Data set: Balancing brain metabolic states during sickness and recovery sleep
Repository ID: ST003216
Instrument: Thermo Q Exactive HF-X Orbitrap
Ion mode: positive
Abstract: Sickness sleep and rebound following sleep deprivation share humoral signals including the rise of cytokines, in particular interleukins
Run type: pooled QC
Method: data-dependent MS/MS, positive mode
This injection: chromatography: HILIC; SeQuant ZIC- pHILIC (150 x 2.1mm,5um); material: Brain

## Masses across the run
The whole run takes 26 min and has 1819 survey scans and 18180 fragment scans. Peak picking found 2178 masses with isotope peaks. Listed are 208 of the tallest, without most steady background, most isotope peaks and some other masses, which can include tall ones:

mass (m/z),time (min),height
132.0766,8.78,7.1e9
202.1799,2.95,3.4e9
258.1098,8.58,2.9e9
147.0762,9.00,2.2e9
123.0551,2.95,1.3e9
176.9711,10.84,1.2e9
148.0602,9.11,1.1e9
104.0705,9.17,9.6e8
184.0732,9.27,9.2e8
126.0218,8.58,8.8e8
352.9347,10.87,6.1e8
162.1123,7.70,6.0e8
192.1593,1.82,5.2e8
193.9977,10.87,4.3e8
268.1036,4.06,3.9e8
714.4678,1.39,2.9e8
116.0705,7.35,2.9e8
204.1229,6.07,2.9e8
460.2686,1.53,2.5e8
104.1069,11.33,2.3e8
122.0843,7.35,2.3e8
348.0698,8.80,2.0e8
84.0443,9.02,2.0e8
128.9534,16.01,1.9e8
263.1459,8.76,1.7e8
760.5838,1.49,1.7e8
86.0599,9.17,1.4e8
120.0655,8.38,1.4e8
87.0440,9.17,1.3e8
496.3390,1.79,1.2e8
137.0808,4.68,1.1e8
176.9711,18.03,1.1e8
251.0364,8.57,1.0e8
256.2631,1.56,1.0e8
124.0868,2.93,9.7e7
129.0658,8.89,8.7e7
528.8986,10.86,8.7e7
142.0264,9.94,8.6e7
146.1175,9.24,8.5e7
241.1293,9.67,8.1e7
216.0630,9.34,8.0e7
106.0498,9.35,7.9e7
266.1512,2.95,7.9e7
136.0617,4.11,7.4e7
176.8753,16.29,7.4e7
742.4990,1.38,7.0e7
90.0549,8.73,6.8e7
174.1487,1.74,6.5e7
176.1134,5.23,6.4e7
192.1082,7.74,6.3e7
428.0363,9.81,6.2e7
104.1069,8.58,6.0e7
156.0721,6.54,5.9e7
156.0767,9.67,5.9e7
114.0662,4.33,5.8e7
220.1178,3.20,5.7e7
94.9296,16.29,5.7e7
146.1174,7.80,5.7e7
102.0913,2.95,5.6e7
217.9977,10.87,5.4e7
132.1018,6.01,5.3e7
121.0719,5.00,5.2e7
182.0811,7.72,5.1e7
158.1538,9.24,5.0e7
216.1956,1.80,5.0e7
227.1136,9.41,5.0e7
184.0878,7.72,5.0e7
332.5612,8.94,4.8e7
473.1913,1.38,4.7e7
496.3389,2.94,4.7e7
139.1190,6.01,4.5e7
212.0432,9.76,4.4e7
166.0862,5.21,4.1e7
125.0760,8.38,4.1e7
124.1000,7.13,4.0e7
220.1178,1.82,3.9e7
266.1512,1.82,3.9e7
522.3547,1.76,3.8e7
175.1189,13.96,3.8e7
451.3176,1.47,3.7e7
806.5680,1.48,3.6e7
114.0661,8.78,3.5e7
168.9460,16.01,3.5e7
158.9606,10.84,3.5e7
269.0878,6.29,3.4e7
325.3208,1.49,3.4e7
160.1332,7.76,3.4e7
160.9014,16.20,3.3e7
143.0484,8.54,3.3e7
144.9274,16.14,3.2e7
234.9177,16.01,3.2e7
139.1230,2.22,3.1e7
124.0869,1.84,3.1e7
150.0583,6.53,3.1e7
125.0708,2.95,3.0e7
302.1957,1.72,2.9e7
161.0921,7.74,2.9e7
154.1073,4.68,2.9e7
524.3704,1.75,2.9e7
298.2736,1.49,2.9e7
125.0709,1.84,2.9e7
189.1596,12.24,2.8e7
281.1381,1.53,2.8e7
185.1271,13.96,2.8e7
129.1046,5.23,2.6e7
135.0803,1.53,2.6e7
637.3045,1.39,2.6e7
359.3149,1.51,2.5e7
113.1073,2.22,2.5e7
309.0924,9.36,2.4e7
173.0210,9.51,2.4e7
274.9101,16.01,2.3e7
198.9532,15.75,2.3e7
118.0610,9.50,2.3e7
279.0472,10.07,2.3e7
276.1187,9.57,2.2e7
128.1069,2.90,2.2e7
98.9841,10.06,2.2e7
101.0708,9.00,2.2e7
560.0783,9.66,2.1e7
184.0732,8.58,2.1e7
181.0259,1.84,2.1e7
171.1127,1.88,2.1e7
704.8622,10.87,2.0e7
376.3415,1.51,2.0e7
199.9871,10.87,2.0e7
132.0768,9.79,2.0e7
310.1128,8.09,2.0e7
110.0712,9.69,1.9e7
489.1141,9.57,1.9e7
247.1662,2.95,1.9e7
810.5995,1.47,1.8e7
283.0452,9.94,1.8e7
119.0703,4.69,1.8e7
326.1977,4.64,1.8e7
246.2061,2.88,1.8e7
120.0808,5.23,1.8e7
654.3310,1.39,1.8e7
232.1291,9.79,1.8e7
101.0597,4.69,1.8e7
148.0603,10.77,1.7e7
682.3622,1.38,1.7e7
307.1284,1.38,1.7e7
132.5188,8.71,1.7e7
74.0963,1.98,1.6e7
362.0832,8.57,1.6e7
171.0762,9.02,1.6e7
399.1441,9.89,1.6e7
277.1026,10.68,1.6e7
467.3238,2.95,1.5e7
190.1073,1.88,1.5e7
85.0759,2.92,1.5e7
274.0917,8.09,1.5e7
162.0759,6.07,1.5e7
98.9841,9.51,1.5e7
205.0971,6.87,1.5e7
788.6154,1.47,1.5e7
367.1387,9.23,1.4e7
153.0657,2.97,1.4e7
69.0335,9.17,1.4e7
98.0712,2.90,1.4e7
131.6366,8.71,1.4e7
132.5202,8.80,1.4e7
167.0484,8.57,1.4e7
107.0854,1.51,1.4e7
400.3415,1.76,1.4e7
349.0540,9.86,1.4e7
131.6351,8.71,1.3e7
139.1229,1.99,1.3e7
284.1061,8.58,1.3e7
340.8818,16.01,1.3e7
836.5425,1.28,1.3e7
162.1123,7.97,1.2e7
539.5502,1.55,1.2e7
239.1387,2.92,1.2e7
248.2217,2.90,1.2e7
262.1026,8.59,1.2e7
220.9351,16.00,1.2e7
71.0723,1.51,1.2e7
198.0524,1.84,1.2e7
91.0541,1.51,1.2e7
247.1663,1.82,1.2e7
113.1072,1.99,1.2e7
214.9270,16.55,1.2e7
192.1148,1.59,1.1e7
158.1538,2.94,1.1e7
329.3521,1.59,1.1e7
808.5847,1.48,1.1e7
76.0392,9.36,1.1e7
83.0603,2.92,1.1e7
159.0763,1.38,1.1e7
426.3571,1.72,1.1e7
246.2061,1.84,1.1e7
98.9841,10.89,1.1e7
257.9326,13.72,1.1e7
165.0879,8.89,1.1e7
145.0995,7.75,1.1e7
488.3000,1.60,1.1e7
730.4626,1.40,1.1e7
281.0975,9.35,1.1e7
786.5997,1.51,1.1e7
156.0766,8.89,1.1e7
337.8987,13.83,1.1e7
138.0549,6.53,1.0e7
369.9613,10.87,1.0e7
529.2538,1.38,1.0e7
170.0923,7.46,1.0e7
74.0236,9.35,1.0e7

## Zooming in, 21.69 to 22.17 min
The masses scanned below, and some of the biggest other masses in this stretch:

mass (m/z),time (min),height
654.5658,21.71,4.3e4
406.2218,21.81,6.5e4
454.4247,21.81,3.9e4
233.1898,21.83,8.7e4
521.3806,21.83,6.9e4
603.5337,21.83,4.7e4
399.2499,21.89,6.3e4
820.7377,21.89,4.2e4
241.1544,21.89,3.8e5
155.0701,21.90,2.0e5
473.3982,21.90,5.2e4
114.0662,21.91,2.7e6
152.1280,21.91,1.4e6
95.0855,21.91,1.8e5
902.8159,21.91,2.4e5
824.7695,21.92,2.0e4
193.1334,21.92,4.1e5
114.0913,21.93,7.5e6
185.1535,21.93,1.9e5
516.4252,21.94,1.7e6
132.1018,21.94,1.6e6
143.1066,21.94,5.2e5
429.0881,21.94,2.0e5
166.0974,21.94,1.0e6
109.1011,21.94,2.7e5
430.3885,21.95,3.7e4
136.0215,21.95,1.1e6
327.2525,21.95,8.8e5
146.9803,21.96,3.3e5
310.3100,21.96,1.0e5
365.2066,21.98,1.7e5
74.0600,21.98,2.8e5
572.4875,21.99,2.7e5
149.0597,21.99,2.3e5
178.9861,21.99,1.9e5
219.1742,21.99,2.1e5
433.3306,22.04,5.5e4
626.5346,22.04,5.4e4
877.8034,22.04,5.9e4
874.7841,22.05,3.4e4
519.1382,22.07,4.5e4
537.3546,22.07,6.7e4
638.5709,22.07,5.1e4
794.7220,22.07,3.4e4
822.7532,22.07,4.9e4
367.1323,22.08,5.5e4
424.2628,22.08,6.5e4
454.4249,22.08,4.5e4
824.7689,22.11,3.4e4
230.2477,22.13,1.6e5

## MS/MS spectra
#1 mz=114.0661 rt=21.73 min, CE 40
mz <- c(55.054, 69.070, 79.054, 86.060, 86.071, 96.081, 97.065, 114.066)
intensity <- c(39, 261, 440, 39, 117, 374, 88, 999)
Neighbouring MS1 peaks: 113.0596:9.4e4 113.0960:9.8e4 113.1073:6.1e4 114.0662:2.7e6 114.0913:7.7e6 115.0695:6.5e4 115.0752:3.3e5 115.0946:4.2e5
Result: Best ion formula, uncertain: C4H8N3O+. The call may need more than this one scan. The spectrum may be mixed.

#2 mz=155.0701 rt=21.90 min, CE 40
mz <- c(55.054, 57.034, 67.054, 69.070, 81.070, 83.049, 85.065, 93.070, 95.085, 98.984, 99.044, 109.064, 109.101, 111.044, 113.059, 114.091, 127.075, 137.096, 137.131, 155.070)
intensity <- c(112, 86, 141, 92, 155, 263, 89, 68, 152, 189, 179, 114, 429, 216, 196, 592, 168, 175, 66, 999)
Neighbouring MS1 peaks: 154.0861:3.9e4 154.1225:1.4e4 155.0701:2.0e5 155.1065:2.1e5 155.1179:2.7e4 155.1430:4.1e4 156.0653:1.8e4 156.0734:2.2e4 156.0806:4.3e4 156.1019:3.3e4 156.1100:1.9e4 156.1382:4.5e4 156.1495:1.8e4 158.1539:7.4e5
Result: The ion is C8H11O3+. (p = 0.99) The spectrum may be mixed.
Fragment ions: 55.054 C4H7+ (loss of C4H4O3) | 57.034 C3H5O+ (loss of C5H6O2) | 67.054 C5H7+ (loss of C3H4O3) | 69.070 C5H9+ (loss of C3H2O3) | 81.070 C6H9+ (loss of C2H2O3) | 83.049 C5H7O+ (loss of C3H4O2) | 85.065 C5H9O+ (loss of C3H2O2) | 93.070 C7H9+ (loss of CH2O3) | 99.044 C5H7O2+ (loss of C3H4O) | 109.064 C7H9O+ (loss of CH2O2) | 111.044 C6H7O2+ (loss of C2H4O) | 113.059 C6H9O2+ (loss of C2H2O) | 127.075 C7H11O2+ (loss of CO) | 155.070 precursor

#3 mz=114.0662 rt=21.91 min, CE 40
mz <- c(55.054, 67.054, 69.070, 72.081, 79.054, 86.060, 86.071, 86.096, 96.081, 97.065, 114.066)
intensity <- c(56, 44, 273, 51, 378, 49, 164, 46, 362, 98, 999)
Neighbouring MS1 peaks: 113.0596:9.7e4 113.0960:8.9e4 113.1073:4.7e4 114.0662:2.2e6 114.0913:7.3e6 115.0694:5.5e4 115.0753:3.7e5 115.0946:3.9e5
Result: Best ion formula, uncertain: C4H8N3O+. The call may need more than this one scan. The spectrum may be mixed.

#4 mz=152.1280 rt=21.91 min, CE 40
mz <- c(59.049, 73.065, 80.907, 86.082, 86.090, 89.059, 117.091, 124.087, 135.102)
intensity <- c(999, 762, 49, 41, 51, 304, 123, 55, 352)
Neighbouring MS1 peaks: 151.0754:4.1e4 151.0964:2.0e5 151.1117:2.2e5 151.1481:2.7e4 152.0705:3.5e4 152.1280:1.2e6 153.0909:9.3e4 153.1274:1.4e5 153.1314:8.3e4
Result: C6H18NO3+; most likely C6H14O3 as [M+NH4]+. No structure assigned. (p = 0.95). Class: Organooxygen compounds.
Fragment ions: 59.049 C3H7O+ | 73.065 C4H9O+ | 89.059 C4H9O2+ | 117.091 C6H13O2+ (loss of H2O + NH3) | 135.102 C6H15O3+ (loss of NH3)

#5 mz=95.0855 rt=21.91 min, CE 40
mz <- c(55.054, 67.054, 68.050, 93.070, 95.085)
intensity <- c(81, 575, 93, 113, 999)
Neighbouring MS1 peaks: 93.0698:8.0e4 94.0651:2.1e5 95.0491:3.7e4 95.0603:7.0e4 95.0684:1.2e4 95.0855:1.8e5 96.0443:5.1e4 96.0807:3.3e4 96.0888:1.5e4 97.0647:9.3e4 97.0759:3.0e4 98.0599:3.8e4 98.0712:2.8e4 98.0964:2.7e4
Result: The ion is C7H11+. (p = 0.99).
Fragment ions: 55.054 C4H7+ (loss of C3H4) | 67.054 C5H7+ (loss of C2H4) | 95.085 precursor

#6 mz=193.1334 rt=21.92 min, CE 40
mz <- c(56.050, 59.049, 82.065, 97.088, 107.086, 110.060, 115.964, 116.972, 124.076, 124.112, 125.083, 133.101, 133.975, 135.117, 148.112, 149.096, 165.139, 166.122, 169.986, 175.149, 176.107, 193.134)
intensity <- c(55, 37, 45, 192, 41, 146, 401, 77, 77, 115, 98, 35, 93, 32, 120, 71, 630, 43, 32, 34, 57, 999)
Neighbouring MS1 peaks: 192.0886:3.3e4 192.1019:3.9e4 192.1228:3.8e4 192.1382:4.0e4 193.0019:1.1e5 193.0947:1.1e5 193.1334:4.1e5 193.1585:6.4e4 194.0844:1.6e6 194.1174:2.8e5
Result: The ion is C11H17N2O+. (p = 0.94).
Fragment ions: 56.050 C3H6N+ (loss of C8H11NO) | 59.049 C3H7O+ (loss of C8H10N2) | 82.065 C5H8N+ (loss of C6H9NO) | 107.086 C8H11+ (loss of C3H6N2O) | 110.060 C6H8NO+ (loss of C5H9N) | 124.076 C7H10NO+ (loss of C4H7N) | 124.112 C8H14N+ (loss of C3H3NO) | 133.101 C10H13+ (loss of CH4N2O) | 135.117 C10H15+ (loss of CH2N2O) | 148.112 C10H14N+ (loss of CH3NO) | 149.096 C10H13O+ (loss of CH4N2) | 165.139 C10H17N2+ (loss of CO) | 166.122 C10H16NO+ (loss of HCN) | 176.107 C11H14NO+ (loss of NH3) | 193.134 precursor

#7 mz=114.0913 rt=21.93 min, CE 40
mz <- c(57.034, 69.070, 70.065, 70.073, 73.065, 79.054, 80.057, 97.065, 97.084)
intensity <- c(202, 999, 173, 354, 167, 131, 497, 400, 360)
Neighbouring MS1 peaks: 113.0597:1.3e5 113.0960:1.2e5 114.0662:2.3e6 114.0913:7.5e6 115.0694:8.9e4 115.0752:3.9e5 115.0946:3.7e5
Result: C6H12NO+; most likely C6H11NO as [M+H]+. No structure assigned. (p = 0.86).
Fragment ions: 57.034 C3H5O+ (loss of C3H7N) | 69.070 C5H9+ (loss of CH3NO) | 70.065 C4H8N+ (loss of C2H4O) | 73.065 C4H9O+ (loss of C2H3N) | 79.054 C6H7+ (loss of H2O + NH3) | 97.065 C6H9O+ (loss of NH3)

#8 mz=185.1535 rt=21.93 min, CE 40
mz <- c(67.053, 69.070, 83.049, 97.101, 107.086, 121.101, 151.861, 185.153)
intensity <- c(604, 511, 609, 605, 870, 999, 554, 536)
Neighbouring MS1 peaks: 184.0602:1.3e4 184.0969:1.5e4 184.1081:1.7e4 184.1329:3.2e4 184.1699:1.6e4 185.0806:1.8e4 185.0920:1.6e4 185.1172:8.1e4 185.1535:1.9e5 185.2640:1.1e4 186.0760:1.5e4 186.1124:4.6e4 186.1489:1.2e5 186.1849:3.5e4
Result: C11H21O2+; most likely C11H20O2 as [M+H]+. No structure assigned. (p = 0.82).
Candidates for C11H20O2 [M+H]+, with the chance of each: gamma-Undecalactone, CCCCCCCC1CCC(=O)O1: 0.38 | CCCCCCC1(C)CCC(=O)O1: 0.14 | not listed: 0.48
Fragment ions: 67.053 C5H7+ (loss of C6H14O2) | 69.070 C5H9+ (loss of C6H12O2) | 83.049 C5H7O+ (loss of C6H14O) | 97.101 C7H13+ (loss of C4H8O2) | 107.086 C8H11+ | 121.101 C9H13+ | 185.153 precursor

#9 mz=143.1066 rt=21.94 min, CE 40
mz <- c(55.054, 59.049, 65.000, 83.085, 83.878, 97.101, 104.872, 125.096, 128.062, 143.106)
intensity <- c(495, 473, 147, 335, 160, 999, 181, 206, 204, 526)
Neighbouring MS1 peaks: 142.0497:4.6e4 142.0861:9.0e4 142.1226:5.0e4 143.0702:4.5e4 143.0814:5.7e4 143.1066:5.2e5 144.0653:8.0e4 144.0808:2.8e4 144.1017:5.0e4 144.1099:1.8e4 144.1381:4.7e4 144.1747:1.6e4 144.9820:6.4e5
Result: The ion is C8H15O2+. May be an in-source fragment. (p = 1.00).
Fragment ions: 55.054 C4H7+ (loss of C4H8O2) | 59.049 C3H7O+ (loss of C5H8O) | 83.085 C6H11+ (loss of C2H4O2) | 97.101 C7H13+ (loss of CH2O2) | 125.096 C8H13O+ (loss of H2O) | 143.106 precursor

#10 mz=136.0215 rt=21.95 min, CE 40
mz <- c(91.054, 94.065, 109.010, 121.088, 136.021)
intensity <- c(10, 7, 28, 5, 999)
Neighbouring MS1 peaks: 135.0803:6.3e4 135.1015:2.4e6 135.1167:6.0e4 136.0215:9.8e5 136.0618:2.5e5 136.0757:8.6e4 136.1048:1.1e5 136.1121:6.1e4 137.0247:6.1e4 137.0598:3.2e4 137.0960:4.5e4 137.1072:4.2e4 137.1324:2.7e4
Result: The ion is C7H6NS+. (p = 0.94).
Fragment ions: 109.010 C6H5S+ (loss of HCN) | 136.021 precursor

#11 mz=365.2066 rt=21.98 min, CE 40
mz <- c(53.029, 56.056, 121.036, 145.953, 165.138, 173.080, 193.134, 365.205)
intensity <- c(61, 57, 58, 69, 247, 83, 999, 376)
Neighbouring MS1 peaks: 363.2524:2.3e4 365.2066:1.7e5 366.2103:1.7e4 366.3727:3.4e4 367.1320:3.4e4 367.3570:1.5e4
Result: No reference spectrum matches. Tentative formulas, best first: C19H29N2O5+ 0.58. The first would be C19H28N2O5 as [M+H]+. Assuming C19H29N2O5+: assigned ions: 193.134 C11H17N2O+, 173.080 C8H13O4+, 165.138 C10H17N2+.

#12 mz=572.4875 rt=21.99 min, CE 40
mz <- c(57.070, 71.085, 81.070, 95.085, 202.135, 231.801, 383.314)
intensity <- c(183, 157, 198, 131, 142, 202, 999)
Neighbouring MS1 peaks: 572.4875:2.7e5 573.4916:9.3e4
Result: triacylglycerol; TG 30:0; C33H62O6; [M+NH4]+.
Fragment ions: 57.070 C4H9+ | 71.085 C5H11+ | 81.070 C6H9+ | 95.085 C7H11+ | 202.135 C14H18O+• | 383.314 C23H43O4+ (loss of C10H23NO2)

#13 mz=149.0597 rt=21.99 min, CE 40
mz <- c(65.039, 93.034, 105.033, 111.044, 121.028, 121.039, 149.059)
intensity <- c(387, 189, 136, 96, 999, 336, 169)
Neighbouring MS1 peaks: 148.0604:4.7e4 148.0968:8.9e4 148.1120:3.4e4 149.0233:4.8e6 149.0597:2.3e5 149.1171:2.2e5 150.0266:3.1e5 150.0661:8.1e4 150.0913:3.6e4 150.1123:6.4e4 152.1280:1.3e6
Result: The ion is C9H9O2+. (p = 1.00).
Candidates for C9H10O3 [M+H-H2O]+, with the chance of each: Ethyl salicylate, CCOC(=O)c1ccccc1O: 0.20 | 2-Ethoxybenzoic acid, CCOc1ccccc1C(=O)O: 0.03 | not listed: 0.77
Fragment ions: 65.039 C5H5+ (loss of C4H4O2) | 93.034 C6H5O+ (loss of C3H4O) | 105.033 C7H5O+ (loss of C2H4O) | 111.044 C6H7O2+ (loss of C3H2) | 121.028 C7H5O2+ (loss of C2H4) | 149.059 precursor

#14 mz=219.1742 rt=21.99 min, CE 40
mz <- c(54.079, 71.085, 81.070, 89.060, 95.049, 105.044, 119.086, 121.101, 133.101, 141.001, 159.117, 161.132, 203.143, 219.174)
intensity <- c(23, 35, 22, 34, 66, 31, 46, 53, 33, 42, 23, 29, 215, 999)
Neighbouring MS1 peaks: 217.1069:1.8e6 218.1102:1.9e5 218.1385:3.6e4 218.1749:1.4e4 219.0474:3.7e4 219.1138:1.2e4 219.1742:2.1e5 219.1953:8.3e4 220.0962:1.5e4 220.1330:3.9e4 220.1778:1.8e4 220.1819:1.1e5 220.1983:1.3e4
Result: The ion is C15H23O+. (p = 1.00).
Fragment ions: 71.085 C5H11+ (loss of C10H12O) | 81.070 C6H9+ (loss of C9H14O) | 95.049 C6H7O+ (loss of C9H16) | 119.086 C9H11+ (loss of C6H12O) | 121.101 C9H13+ (loss of C6H10O) | 133.101 C10H13+ (loss of C5H10O) | 159.117 C12H15+ (loss of C3H8O) | 161.132 C12H17+ (loss of C3H6O) | 203.143 C14H19O+ (loss of CH4) | 219.174 precursor

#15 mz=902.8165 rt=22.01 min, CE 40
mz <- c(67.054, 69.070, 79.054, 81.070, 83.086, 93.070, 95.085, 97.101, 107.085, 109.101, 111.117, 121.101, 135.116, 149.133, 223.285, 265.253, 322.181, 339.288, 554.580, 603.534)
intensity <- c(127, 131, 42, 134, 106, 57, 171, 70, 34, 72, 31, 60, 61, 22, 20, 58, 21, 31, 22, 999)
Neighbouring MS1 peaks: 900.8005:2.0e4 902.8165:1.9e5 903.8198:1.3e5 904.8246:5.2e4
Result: Lipid: TG 54:3 (C57H104O6, [M+NH4]+). Only the total of carbons and double bonds is known.
Fragment ions: 67.054 C5H7+ | 69.070 C5H9+ | 79.054 C6H7+ | 81.070 C6H9+ | 83.086 C6H11+ | 93.070 C7H9+ | 95.085 C7H11+ | 97.101 C7H13+ | 109.101 C8H13+ | 121.101 C9H13+ | 135.116 C10H15+ | 265.253 C18H33O+ | 603.534 C39H71O4+

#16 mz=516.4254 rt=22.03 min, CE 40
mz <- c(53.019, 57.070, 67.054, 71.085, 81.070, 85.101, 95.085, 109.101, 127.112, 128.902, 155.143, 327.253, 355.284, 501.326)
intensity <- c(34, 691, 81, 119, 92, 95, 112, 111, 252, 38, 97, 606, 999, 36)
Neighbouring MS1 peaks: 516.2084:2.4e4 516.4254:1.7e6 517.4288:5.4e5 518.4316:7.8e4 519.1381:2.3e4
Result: C29H58NO6+; most likely C29H54O6 as [M+NH4]+. No structure assigned. (p = 0.99).
Fragment ions: 57.070 C4H9+ | 67.054 C5H7+ | 71.085 C5H11+ | 81.070 C6H9+ | 85.101 C6H13+ | 95.085 C7H11+ | 109.101 C8H13+ | 127.112 C8H15O+ | 155.143 C10H19O+ | 327.253 C19H35O4+ (loss of C10H23NO2) | 355.284 C21H39O4+ (loss of C8H19NO2)

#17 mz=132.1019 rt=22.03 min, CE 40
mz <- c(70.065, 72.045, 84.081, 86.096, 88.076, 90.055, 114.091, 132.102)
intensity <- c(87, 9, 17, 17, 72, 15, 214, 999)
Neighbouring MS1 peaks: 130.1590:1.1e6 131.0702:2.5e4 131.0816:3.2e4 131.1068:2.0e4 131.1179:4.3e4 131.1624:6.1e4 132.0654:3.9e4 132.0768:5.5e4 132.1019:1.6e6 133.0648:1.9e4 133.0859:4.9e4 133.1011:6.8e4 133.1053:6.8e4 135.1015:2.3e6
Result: Level 3: C6H13NO2 | [M+H]+ | 4-(2-Hydroxyethyl)morpholine or isomer | OCCN1CCOCC1.
Fragment ions: 70.065 C4H8N+ (loss of C2H6O2) | 84.081 C5H10N+ (loss of CH4O2) | 86.096 C5H12N+ (loss of CH2O2) | 88.076 C4H10NO+ (loss of C2H4O) | 114.091 C6H12NO+ (loss of H2O) | 132.102 precursor

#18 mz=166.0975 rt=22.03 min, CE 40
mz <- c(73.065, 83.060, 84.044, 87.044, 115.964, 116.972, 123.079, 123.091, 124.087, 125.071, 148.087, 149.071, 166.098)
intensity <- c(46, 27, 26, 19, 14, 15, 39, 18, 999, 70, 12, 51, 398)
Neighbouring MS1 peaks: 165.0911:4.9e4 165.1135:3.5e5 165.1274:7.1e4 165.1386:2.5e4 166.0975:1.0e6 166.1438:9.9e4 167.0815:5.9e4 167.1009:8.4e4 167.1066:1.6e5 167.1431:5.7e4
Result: The ion is C8H12N3O+. (p = 1.00). Class: Organonitrogen compounds.
Fragment ions: 73.065 C4H9O+ (loss of C4H3N3) | 124.087 C6H10N3+ (loss of C2H2O) | 125.071 C6H9N2O+ (loss of C2H3N) | 149.071 C8H9N2O+ (loss of NH3) | 166.098 precursor

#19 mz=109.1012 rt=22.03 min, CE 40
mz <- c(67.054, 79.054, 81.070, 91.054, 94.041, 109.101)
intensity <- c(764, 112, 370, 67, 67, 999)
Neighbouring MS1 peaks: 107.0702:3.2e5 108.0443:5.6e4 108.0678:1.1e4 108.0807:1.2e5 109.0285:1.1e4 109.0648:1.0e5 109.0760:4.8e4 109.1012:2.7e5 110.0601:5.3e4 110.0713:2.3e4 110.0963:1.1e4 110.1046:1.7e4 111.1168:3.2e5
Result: The ion is C8H13+. (p = 1.00).
Fragment ions: 67.054 C5H7+ (loss of C3H6) | 79.054 C6H7+ (loss of C2H6) | 81.070 C6H9+ (loss of C2H4) | 109.101 precursor

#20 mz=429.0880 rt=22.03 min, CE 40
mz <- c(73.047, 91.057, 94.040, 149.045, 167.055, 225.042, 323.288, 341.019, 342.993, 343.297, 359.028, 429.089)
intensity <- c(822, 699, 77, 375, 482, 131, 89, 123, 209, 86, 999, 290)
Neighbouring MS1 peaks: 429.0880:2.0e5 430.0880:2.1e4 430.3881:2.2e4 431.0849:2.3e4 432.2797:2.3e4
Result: Reads as siloxane background ion. (p = 0.95)

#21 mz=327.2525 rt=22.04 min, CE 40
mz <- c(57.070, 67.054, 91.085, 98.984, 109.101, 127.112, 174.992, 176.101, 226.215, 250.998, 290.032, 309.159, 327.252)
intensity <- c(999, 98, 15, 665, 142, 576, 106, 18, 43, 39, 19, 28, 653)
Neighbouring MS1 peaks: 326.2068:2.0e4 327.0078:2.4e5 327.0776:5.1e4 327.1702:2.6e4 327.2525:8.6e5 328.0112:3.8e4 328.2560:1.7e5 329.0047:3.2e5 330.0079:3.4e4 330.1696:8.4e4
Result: The ion is C19H35O4+. May be an in-source fragment. (p = 0.98).
Fragment ions: 57.070 C4H9+ | 67.054 C5H7+ | 109.101 C8H13+ | 127.112 C8H15O+ | 327.252 precursor

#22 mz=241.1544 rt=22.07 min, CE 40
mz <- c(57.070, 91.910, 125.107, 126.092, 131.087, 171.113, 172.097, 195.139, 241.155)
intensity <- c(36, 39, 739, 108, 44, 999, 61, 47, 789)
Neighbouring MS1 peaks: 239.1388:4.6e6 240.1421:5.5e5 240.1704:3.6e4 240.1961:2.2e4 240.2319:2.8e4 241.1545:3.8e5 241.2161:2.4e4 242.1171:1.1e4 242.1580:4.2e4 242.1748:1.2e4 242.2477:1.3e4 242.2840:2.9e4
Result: The ion is C12H21N2O3+. (p = 0.91). Class: Carboxylic acids and derivatives.
Fragment ions: 125.107 C7H13N2+ (loss of C5H8O3) | 126.092 C7H12NO+ (loss of C5H9NO2) | 171.113 C8H15N2O2+ (loss of C4H6O) | 172.097 C8H14NO3+ (loss of C4H7N) | 241.155 precursor

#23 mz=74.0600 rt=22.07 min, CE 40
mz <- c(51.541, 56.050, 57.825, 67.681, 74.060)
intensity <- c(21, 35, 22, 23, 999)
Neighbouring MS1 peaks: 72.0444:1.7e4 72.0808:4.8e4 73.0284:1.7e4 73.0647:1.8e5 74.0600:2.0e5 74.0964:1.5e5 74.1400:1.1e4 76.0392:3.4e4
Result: The ion is C3H8NO+. This scan alone may not settle the call.

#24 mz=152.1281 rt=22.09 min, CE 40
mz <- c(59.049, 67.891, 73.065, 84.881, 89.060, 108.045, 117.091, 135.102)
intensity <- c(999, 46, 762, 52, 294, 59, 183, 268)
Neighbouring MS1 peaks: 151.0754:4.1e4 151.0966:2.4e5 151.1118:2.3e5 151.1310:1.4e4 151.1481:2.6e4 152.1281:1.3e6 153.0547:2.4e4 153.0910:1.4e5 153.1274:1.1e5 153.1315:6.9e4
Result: C6H18NO3+; most likely C6H14O3 as [M+NH4]+. No structure assigned. (p = 0.96). Class: Organooxygen compounds.
Fragment ions: 59.049 C3H7O+ | 73.065 C4H9O+ | 89.060 C4H9O2+ | 117.091 C6H13O2+ (loss of H2O + NH3) | 135.102 C6H15O3+ (loss of NH3)

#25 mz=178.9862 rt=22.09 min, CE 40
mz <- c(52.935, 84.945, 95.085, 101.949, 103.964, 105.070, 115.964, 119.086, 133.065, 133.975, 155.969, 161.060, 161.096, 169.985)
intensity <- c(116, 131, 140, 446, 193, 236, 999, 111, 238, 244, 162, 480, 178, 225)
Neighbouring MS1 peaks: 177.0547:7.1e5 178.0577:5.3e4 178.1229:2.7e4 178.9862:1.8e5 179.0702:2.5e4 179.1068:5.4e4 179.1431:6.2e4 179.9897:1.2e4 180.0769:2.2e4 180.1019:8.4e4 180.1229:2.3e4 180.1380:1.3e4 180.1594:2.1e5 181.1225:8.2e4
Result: Reads as inorganic or metal-containing ion. (p = 0.80)

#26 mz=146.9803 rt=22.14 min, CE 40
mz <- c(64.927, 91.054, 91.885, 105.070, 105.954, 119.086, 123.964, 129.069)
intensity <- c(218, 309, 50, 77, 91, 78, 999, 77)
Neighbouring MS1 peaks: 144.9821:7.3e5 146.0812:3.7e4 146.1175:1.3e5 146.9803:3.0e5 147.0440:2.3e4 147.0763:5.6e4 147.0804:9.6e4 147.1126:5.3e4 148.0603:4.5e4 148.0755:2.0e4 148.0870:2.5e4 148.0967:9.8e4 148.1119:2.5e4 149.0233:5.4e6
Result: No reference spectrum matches. No formula scored well.

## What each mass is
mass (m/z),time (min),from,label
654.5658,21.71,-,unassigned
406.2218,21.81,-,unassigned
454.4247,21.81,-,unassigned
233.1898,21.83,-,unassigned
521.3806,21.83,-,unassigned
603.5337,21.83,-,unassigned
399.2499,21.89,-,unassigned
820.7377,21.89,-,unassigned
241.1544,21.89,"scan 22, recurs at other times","C12H21N2O3+ (perhaps background, or a peak's tail)"
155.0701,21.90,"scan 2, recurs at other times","C8H11O3+ (the spectrum may be mixed) (perhaps background, or a peak's tail)"
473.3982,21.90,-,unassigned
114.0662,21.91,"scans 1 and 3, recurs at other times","tentatively C4H8N3O+ (the spectrum may be mixed) (perhaps background, or a peak's tail)"
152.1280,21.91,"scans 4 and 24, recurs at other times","probably C6H14O3 [M+NH4]+ (perhaps background, or a peak's tail)"
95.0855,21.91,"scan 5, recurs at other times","C7H11+ (perhaps background, or a peak's tail)"
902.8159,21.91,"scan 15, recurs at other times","TG 54:3, C57H104O6 [M+NH4]+ (perhaps background, or a peak's tail)"
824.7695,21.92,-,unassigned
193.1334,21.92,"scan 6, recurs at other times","C11H17N2O+ (perhaps background, or a peak's tail)"
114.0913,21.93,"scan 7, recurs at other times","probably C6H11NO [M+H]+ (perhaps background, or a peak's tail)"
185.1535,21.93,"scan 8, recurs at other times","probably C11H20O2 [M+H]+ (perhaps background, or a peak's tail)"
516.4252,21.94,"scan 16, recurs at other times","probably C29H54O6 [M+NH4]+ (perhaps background, or a peak's tail)"
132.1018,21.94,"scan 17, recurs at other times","tentatively 4-(2-Hydroxyethyl)morpholine or an isomer, C6H13NO2 [M+H]+, usually a lab contaminant (perhaps background, or a peak's tail)"
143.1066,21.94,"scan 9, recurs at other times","C8H15O2+ (perhaps background, or a peak's tail)"
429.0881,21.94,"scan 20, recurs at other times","probably a siloxane background ion (perhaps background, or a peak's tail)"
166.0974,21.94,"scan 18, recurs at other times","C8H12N3O+ (perhaps background, or a peak's tail)"
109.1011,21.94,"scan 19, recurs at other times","C8H13+ (perhaps background, or a peak's tail)"
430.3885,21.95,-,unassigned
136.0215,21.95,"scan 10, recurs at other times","C7H6NS+ (perhaps background, or a peak's tail)"
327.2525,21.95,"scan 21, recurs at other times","probably C19H35O4+ (perhaps background, or a peak's tail)"
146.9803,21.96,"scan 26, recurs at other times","unassigned (perhaps background, or a peak's tail)"
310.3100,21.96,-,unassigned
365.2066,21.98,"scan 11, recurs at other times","unassigned (perhaps background, or a peak's tail)"
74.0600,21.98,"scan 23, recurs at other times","probably C3H8NO+ (perhaps background, or a peak's tail)"
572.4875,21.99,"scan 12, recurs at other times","TG 30:0, C33H62O6 [M+NH4]+ (perhaps background, or a peak's tail)"
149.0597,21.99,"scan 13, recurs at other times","C9H9O2+ (perhaps background, or a peak's tail)"
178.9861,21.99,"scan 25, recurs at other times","probably an inorganic or metal-containing ion (perhaps background, or a peak's tail)"
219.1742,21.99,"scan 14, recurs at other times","C15H23O+ (perhaps background, or a peak's tail)"
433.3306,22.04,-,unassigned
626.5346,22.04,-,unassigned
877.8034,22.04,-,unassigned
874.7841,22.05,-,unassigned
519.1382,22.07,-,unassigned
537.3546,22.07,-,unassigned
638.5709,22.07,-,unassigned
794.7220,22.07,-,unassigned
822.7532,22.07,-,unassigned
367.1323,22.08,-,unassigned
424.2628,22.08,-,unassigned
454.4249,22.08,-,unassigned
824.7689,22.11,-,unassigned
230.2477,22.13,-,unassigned